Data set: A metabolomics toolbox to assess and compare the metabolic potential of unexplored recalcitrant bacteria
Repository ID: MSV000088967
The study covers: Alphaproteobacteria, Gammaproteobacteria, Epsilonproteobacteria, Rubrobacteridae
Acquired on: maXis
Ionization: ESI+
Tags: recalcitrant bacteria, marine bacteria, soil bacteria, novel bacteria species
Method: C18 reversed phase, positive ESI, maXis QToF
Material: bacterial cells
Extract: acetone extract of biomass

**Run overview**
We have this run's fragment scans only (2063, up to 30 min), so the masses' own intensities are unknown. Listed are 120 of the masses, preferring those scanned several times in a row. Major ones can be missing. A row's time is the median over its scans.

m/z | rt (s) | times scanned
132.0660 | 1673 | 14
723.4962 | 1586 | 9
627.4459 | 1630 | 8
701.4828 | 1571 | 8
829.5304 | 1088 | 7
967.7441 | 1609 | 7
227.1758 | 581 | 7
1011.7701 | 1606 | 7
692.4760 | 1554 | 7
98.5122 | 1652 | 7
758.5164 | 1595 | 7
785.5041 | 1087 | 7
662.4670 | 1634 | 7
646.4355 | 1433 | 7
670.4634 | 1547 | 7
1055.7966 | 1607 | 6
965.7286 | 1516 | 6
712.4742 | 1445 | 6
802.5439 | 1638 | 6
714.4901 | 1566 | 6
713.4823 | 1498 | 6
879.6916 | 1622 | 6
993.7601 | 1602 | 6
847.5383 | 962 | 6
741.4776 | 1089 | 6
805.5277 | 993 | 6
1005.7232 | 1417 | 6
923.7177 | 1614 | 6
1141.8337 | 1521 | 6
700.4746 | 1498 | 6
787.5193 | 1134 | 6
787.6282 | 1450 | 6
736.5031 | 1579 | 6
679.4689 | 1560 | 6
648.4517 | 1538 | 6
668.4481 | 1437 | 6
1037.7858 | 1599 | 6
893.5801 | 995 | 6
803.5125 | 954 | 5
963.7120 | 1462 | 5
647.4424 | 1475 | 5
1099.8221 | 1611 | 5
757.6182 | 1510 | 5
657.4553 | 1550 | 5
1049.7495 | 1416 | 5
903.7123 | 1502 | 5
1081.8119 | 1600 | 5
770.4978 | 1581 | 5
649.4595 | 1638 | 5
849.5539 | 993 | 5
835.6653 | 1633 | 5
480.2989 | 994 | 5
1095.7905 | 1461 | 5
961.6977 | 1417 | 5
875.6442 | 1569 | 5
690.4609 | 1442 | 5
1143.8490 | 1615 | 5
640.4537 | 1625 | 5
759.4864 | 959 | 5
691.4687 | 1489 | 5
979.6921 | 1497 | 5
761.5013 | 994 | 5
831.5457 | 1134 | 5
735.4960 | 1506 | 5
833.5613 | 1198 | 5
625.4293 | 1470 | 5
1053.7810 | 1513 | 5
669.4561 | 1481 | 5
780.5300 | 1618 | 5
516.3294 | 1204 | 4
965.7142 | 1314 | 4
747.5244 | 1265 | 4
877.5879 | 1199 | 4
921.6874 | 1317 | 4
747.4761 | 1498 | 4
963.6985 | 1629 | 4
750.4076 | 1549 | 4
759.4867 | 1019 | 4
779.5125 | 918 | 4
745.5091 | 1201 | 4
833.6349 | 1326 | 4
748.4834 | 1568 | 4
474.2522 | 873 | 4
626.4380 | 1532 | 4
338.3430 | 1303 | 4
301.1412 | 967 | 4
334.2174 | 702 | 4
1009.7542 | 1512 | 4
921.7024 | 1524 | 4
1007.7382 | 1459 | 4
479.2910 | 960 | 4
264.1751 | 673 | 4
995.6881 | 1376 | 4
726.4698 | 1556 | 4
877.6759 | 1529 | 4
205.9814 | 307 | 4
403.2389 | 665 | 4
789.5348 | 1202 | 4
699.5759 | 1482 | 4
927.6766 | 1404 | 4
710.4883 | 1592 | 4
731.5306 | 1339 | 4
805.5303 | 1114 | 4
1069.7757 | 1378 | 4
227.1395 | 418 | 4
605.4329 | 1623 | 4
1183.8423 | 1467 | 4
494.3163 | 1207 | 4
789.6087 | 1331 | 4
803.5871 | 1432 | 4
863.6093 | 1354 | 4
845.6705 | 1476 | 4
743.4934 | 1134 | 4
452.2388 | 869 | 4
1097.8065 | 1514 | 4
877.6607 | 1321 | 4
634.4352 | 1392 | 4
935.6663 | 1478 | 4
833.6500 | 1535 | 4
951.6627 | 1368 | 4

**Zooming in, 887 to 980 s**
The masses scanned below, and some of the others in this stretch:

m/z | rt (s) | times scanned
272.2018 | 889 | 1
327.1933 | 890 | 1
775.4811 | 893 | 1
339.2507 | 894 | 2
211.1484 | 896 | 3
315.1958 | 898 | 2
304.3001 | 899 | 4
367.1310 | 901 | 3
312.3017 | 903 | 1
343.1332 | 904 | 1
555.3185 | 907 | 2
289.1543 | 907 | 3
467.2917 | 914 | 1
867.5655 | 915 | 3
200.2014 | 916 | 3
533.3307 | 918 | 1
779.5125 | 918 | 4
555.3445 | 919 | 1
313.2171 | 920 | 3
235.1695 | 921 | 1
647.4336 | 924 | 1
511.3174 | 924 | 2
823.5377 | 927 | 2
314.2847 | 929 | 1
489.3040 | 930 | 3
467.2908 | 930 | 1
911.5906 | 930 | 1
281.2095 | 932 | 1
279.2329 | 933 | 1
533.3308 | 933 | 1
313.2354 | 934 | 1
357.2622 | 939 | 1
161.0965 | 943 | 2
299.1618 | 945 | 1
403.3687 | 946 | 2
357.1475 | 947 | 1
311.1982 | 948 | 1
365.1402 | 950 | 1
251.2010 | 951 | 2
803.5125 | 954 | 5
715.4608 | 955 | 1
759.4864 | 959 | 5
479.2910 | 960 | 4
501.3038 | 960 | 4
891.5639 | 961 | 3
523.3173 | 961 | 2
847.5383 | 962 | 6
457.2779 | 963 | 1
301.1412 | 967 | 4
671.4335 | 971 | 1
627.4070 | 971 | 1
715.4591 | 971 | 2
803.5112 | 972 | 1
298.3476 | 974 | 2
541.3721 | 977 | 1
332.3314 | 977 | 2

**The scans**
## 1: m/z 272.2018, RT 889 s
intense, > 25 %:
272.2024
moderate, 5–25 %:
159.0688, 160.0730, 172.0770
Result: Likely formula C18H25NO ([M+H]+, ion C18H26NO+). (p = 0.81). Likely class: Quinolines and derivatives.
Candidates for C18H25NO [M+H]+, with the chance of each:
  2-Nonylquinolin-4(1h)-One, CCCCCCCCCc1cc(=O)c2ccccc2[nH]1, p=0.16
  other, p=0.84

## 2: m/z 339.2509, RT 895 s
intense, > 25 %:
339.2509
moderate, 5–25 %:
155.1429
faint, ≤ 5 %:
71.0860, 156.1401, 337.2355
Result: Ion formula probably C18H36NaO4+. (p = 0.51).
Candidates for C18H36O4 [M+Na]+, with the chance of each:
  9,10-Dihydroxystearic acid, CCCCCCCCC(O)C(O)CCCCCCCC(=O)O, p=0.27
  other, p=0.73

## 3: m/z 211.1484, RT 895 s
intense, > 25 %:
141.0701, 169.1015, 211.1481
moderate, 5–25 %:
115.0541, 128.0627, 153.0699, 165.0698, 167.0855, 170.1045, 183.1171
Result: Assigned ions: 183.1171 C14H15+, 169.1015 C13H13+, 141.0701 C11H9+, 115.0541 C9H7+. The ion is C16H19+. (p = 1.00)

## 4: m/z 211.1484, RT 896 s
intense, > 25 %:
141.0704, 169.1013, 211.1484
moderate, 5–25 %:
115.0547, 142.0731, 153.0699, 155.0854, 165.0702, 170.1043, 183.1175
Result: Assigned product ions: 169.1013 C13H13+, 141.0704 C11H9+. The ion is C16H19+. (p = 1.00)

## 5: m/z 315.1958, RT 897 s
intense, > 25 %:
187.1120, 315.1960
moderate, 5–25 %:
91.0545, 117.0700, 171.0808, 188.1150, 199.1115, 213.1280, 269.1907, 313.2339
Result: Level 3: C20H26O3 | [M+H]+ | 1,4a-dimethyl-9-oxo-7-propan-2-yl-3,4,10,10a-tetrahydro-2H-phenanthrene-1-carboxylic acid or isomer | CC(C)c1ccc2c(c1)C(=O)CC1C(C)(C(=O)O)CCCC21C. Class: Prenol lipids.

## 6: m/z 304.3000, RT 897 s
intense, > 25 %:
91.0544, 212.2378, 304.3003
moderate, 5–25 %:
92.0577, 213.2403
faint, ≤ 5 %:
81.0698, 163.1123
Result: Benzododecinium, CCCCCCCCCCCC[N+](C)(C)Cc1ccccc1 or a close isomer (C21H38N, [M]+). (p = 0.96) Likely class: Benzene and substituted derivatives.

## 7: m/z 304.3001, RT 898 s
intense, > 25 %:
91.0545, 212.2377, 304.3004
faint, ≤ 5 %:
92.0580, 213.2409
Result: Benzododecinium, CCCCCCCCCCCC[N+](C)(C)Cc1ccccc1 or a close isomer (C21H38N, [M]+). (p = 0.93) Likely class: Benzene and substituted derivatives.

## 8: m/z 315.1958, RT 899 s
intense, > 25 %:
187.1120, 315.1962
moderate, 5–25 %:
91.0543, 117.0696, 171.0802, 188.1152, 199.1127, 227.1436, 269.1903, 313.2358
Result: Tentative: 1,4a-dimethyl-9-oxo-7-propan-2-yl-3,4,10,10a-tetrahydro-2H-phenanthrene-1-carboxylic acid (C20H26O3, [M+H]+), CC(C)c1ccc2c(c1)C(=O)CC1C(C)(C(=O)O)CCCC21C, or a close isomer. Compound class: Lipids and lipid-like molecules / Prenol lipids.

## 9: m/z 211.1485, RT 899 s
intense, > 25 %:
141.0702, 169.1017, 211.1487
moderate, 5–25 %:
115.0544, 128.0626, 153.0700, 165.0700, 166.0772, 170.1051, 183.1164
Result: The ion is C16H19+. (p = 1.00)

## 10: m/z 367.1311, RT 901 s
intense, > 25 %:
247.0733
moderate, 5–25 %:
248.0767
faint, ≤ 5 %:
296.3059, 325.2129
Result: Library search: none. Tentative formulas, best first: C18H24O6P+ 0.14.

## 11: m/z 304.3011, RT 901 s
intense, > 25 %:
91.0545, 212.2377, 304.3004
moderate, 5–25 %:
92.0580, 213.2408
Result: Fragment formulas: 212.2377 C14H30N+, 91.0545 C7H7+. Benzododecinium, CCCCCCCCCCCC[N+](C)(C)Cc1ccccc1 or a close isomer (C21H38N, [M]+). (p = 0.94) Likely class: Benzene and substituted derivatives.

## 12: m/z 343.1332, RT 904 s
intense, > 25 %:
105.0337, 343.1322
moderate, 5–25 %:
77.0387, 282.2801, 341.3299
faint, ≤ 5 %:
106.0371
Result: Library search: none. Tentative formulas, best first: C23H19O3+ 0.43; C15H23N2O5S+ 0.30. Low-mass fragments fit 77.0387 C6H5+.

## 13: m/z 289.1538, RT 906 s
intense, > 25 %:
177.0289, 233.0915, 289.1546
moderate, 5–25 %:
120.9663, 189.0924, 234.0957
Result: Likely formula C12H27O4P ([M+Na]+, ion C12H27NaO4P+). (p = 0.99). Likely class: Organic phosphoric acids and derivatives.
Candidates for C12H27O4P [M+Na]+, with the chance of each:
  Triisobutyl phosphate, CC(C)COP(=O)(OCC(C)C)OCC(C)C, p=0.27
  Tributyl phosphate, CCCCOP(=O)(OCCCC)OCCCC, p=0.06
  other, p=0.67

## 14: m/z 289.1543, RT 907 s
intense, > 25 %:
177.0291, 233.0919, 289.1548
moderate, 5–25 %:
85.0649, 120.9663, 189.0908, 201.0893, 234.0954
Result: Fragment formulas: 233.0919 C8H19NaO4P+, 177.0291 C4H11NaO4P+, 85.0649 C5H9O+. Likely formula C12H27O4P ([M+Na]+, ion C12H27NaO4P+). (p = 0.99). Likely class: Organic phosphoric acids and derivatives.
Candidates for C12H27O4P [M+Na]+, with the chance of each:
  Triisobutyl phosphate, CC(C)COP(=O)(OCC(C)C)OCC(C)C, p=0.27
  Tributyl phosphate, CCCCOP(=O)(OCCCC)OCCCC, p=0.06
  other, p=0.67

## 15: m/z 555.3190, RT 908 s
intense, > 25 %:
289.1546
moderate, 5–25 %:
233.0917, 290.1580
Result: Elutes with scan 13, and together they fit one molecule, C12H27O4P, as [M+Na]+ there and [2M+Na]+ here. That would make the ion C24H54NaO8P2+.

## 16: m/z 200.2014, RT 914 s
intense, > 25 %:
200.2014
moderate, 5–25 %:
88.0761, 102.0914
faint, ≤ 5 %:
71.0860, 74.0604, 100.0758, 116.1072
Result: [M+H]+ of C12H25NO; probably Dodecanamide, CCCCCCCCCCCC(N)=O or a near isomer. (p = 0.82) Likely class: Fatty Acyls.

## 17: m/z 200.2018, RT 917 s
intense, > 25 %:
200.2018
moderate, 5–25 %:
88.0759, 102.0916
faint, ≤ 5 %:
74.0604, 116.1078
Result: [M+H]+ of C12H25NO; probably Dodecanamide, CCCCCCCCCCCC(N)=O or a near isomer. (p = 0.82) Likely class: Fatty Acyls.

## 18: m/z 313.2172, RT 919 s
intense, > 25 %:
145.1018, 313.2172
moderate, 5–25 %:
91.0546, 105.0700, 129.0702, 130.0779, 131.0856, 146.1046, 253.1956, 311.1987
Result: The ion is C21H29O2+. (p = 1.00)

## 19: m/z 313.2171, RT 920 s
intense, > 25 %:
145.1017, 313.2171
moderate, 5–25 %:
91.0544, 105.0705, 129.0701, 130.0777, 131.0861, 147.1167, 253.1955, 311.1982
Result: The ion is C21H29O2+. (p = 1.00)

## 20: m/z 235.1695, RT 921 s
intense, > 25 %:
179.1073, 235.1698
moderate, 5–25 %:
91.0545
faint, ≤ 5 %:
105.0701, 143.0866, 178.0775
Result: [M+H]+ of C15H22O2; best candidate, uncertain: heptyl 2-methylbenzoate, CCCCCCCOC(=O)c1ccccc1C. (p = 0.65). Likely class: Benzene and substituted derivatives.
Candidates for C15H22O2 [M+H]+, with the chance of each:
  heptyl 2-methylbenzoate, CCCCCCCOC(=O)c1ccccc1C, p=0.65
  other, p=0.35

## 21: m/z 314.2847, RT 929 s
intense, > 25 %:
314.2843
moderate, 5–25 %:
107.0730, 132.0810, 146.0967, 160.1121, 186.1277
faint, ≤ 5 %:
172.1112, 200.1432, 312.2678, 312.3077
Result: Ion formula probably C22H36N+. (p = 0.78)

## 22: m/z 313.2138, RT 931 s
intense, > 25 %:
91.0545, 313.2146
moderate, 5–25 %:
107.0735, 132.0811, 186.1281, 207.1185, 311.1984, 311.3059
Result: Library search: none. Tentative formulas, best first: C16H29N2O4+ 0.24. Low-mass fragments fit 91.0545 C7H7+.

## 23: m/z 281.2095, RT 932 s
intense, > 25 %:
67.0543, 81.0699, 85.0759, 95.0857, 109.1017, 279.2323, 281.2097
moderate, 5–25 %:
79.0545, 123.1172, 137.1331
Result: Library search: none. No confident formula. Low-mass fragments fit 123.1172 C9H15+, 95.0857 C7H11+, 81.0699 C6H9+, 79.0545 C6H7+, 67.0543 C5H7+.

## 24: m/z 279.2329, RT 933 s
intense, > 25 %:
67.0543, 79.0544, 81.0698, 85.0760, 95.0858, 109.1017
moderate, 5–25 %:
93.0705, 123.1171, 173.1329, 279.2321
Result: Fragments: 95.0858 C7H11+, 81.0698 C6H9+, 67.0543 C5H7+. The ion is C18H31O2+. (p = 1.00) Likely class: Fatty Acyls.

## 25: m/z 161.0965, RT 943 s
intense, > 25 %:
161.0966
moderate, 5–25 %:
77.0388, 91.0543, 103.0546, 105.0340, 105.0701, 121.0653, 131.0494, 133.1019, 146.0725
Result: The ion is C11H13O+. (p = 0.99)

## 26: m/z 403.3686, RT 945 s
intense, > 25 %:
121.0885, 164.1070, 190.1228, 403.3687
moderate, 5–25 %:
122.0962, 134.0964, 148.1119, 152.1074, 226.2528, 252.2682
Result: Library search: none. Tentative formulas, best first: C26H47N2O+ 0.80. If right, neutral C26H46N2O, [M+H]+. Assuming C26H47N2O+: peaks explained: 190.1228 C12H16NO+, 164.1070 C10H14NO+, 122.0962 C8H12N+.

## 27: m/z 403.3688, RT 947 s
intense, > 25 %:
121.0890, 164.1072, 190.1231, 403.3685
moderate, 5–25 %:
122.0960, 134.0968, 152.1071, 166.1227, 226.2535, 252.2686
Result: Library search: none. Tentative formulas, best first: C26H47N2O+ 0.83. If right, neutral C26H46N2O, [M+H]+. Assuming C26H47N2O+: assigned product ions: 190.1231 C12H16NO+, 164.1072 C10H14NO+, 122.0960 C8H12N+.

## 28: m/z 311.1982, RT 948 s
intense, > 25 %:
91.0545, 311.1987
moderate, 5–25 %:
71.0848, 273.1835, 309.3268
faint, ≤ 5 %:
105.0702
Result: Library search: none. No confident formula. Low-mass fragments fit 105.0702 C8H9+, 91.0545 C7H7+.

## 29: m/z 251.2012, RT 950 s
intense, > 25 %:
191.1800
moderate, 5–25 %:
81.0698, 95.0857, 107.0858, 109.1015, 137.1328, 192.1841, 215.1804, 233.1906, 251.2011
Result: Losses: H2O (water) to 233.1906. Level 3: C16H26O2 | [M+H]+ | Sclareolide or isomer | CC1(C)CCCC2(C)C1CCC1(C)OC(=O)CC12. Class: Naphthofurans.

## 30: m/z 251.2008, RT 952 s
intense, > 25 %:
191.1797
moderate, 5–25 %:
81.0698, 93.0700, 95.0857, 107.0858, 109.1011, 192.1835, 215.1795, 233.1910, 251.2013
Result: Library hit: Sclareolide; C16H26O2; [M+H]+; CC1(C)CCCC2(C)C1CCC1(C)OC(=O)CC12. Belongs to Organoheterocyclic compounds > Naphthofurans.

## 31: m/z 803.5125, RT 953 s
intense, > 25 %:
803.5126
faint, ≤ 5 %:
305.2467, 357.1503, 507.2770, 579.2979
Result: Ion formula probably C50H67N4O5+. (p = 0.84) Likely class: Tetrapyrroles and derivatives.

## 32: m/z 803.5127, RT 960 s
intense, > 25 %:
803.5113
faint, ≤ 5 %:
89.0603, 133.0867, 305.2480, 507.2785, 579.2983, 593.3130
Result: Ion formula probably C50H67N4O5+. (p = 0.67) Likely class: Tetrapyrroles and derivatives.

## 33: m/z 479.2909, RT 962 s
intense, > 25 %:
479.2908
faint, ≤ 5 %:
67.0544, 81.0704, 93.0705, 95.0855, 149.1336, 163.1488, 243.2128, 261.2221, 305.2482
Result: Ion formula probably C29H39N2O4+. (p = 0.64).
Candidates for C29H38N2O4 [M+H]+, with the chance of each:
  Ikarugamycin, CCC1C(C)CC2C1C=CC1C3CC=CC(=O)NCCCC4NC(=O)C(=C(O)C=CC3CC12)C4=O, p=0.29
  Isoikarugamycin, CCC1C(C)CC2C1C=CC1C3C=CCC(=O)NCCCC4NC(=O)C(=C(O)C=CC3CC12)C4=O, p=0.09
  other, p=0.62

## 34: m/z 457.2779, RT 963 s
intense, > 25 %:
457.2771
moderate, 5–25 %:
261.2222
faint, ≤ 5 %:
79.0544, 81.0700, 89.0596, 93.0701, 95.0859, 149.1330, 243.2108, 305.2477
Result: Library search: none. No confident formula. Low-mass fragments fit 95.0859 C7H11+, 93.0701 C7H9+, 89.0596 C4H9O2+, 81.0700 C6H9+, 79.0544 C6H7+.

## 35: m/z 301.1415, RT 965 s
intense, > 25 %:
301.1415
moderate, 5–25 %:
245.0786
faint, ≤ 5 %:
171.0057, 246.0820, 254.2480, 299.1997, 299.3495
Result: [M+Na]+ of C16H22O4; probably Dibutyl phthalate, CCCCOC(=O)c1ccccc1C(=O)OCCCC or a near isomer. (p = 0.74) Likely class: Benzene and substituted derivatives.

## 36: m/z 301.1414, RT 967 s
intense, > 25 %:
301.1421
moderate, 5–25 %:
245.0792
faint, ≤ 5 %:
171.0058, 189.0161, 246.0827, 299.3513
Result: Fragments: 245.0792 C12H14NaO4+, 189.0161 C8H6NaO4+. Likely formula C16H22O4 ([M+Na]+, ion C16H22NaO4+). (p = 0.84)

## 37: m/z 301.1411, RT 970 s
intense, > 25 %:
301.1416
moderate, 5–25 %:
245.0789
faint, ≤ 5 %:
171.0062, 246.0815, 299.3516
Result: [M+Na]+ of C16H22O4; probably Dibutyl phthalate, CCCCOC(=O)c1ccccc1C(=O)OCCCC or a near isomer. (p = 0.74) Likely class: Benzene and substituted derivatives.

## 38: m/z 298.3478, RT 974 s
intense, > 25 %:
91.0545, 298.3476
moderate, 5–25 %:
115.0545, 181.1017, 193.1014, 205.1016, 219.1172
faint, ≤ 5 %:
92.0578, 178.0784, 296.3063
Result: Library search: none. Tentative formulas, best first: C20H44N+ 0.13. Low-mass fragments fit 91.0545 C7H7+.

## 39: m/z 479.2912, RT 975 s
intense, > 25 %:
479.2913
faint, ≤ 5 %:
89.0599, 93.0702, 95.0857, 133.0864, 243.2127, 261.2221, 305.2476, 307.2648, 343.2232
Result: [M+H]+ of C29H38N2O4; best candidate, uncertain: Ikarugamycin, CCC1C(C)CC2C1C=CC1C3CC=CC(=O)NCCCC4NC(=O)C(=C(O)C=CC3CC12)C4=O. (p = 0.53).
Candidates for C29H38N2O4 [M+H]+, with the chance of each:
  Ikarugamycin, CCC1C(C)CC2C1C=CC1C3CC=CC(=O)NCCCC4NC(=O)C(=C(O)C=CC3CC12)C4=O, p=0.53
  other, p=0.47

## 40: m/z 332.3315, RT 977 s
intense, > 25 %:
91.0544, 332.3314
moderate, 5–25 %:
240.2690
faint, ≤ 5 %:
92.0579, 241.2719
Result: Peaks explained: 240.2690 C16H34N+, 91.0544 C7H7+. Benzyl-dimethyl-tetradecylammonium, CCCCCCCCCCCCCC[N+](C)(C)Cc1ccccc1 or a close isomer (C23H42N, [M]+). (p = 0.96) Likely class: Benzene and substituted derivatives.

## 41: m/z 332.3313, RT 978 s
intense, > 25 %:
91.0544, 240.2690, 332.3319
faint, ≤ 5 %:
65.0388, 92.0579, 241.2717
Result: Benzyl-dimethyl-tetradecylammonium, CCCCCCCCCCCCCC[N+](C)(C)Cc1ccccc1 or a close isomer (C23H42N, [M]+). (p = 0.96) Likely class: Benzene and substituted derivatives.

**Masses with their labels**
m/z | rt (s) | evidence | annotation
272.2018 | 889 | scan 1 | probably C18H25NO [M+H]+
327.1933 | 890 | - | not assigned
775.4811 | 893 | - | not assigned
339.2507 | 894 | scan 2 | tentatively C18H36NaO4+
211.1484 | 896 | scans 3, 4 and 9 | C16H19+
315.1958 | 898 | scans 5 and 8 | tentatively 1,4a-dimethyl-9-oxo-7-propan-2-yl-3,4,10,10a-tetrahydro-2H-phenanthrene-1-carboxylic acid or an isomer, C20H26O3 [M+H]+
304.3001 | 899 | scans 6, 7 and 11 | Benzododecinium or an isomer, C21H38N [M]+, usually a lab contaminant
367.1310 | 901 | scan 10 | not assigned
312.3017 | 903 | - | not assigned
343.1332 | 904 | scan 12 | not assigned
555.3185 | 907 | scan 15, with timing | probably [2M+Na]+ of the molecule that gives 289.1543 (C12H27O4P)
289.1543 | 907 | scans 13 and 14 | probably C12H27O4P [M+Na]+
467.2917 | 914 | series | likely an ethoxylated polymer, one of a series 44.026 Da apart in neutral mass
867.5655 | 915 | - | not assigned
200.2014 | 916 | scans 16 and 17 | likely Dodecanamide or an isomer, C12H25NO [M+H]+, usually a lab contaminant
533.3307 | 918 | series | likely an ethoxylated polymer, one of a series 44.026 Da apart in neutral mass
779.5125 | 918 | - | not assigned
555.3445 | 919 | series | likely an ethoxylated polymer, one of a series 44.026 Da apart in neutral mass
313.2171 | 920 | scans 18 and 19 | C21H29O2+
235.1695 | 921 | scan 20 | tentatively heptyl 2-methylbenzoate, C15H22O2 [M+H]+
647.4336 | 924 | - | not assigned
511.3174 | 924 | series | likely an ethoxylated polymer, one of a series 44.026 Da apart in neutral mass
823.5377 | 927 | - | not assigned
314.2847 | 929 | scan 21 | tentatively C22H36N+
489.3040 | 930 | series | likely an ethoxylated polymer, one of a series 44.026 Da apart in neutral mass
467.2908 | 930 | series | likely an ethoxylated polymer, one of a series 44.026 Da apart in neutral mass
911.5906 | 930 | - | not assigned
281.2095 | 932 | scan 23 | not assigned
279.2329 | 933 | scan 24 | C18H31O2+
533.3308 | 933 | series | likely an ethoxylated polymer, one of a series 44.026 Da apart in neutral mass
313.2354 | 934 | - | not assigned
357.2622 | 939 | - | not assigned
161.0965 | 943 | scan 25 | C11H13O+
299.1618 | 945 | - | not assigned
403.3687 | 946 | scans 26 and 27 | not assigned
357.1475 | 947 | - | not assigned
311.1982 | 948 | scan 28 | not assigned
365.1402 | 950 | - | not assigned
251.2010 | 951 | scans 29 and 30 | putatively Sclareolide, C16H26O2 [M+H]+
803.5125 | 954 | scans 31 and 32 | tentatively C50H67N4O5+
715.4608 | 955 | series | likely an ethoxylated polymer, one of a series 44.026 Da apart in neutral mass
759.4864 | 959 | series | likely an ethoxylated polymer, one of a series 44.026 Da apart in neutral mass
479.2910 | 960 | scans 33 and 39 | tentatively Ikarugamycin, C29H38N2O4 [M+H]+
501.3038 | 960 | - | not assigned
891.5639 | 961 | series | likely an ethoxylated polymer, one of a series 44.026 Da apart in neutral mass
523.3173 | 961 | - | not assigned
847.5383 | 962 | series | likely an ethoxylated polymer, one of a series 44.026 Da apart in neutral mass
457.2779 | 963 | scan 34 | not assigned
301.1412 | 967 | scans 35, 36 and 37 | likely Dibutyl phthalate or an isomer, C16H22O4 [M+Na]+, usually a lab contaminant
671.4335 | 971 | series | likely an ethoxylated polymer, one of a series 44.026 Da apart in neutral mass
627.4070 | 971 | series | likely an ethoxylated polymer, one of a series 44.026 Da apart in neutral mass
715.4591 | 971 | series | likely an ethoxylated polymer, one of a series 44.026 Da apart in neutral mass
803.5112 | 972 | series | likely an ethoxylated polymer, one of a series 44.026 Da apart in neutral mass
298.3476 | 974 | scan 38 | not assigned
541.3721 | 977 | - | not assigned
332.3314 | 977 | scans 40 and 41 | Benzyl-dimethyl-tetradecylammonium or an isomer, C23H42N [M]+, usually a lab contaminant

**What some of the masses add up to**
- At 907 s, 2 masses probably come from one molecule, C12H27O4P: 289.1543 [M+Na]+ and 555.3185 [2M+Na]+.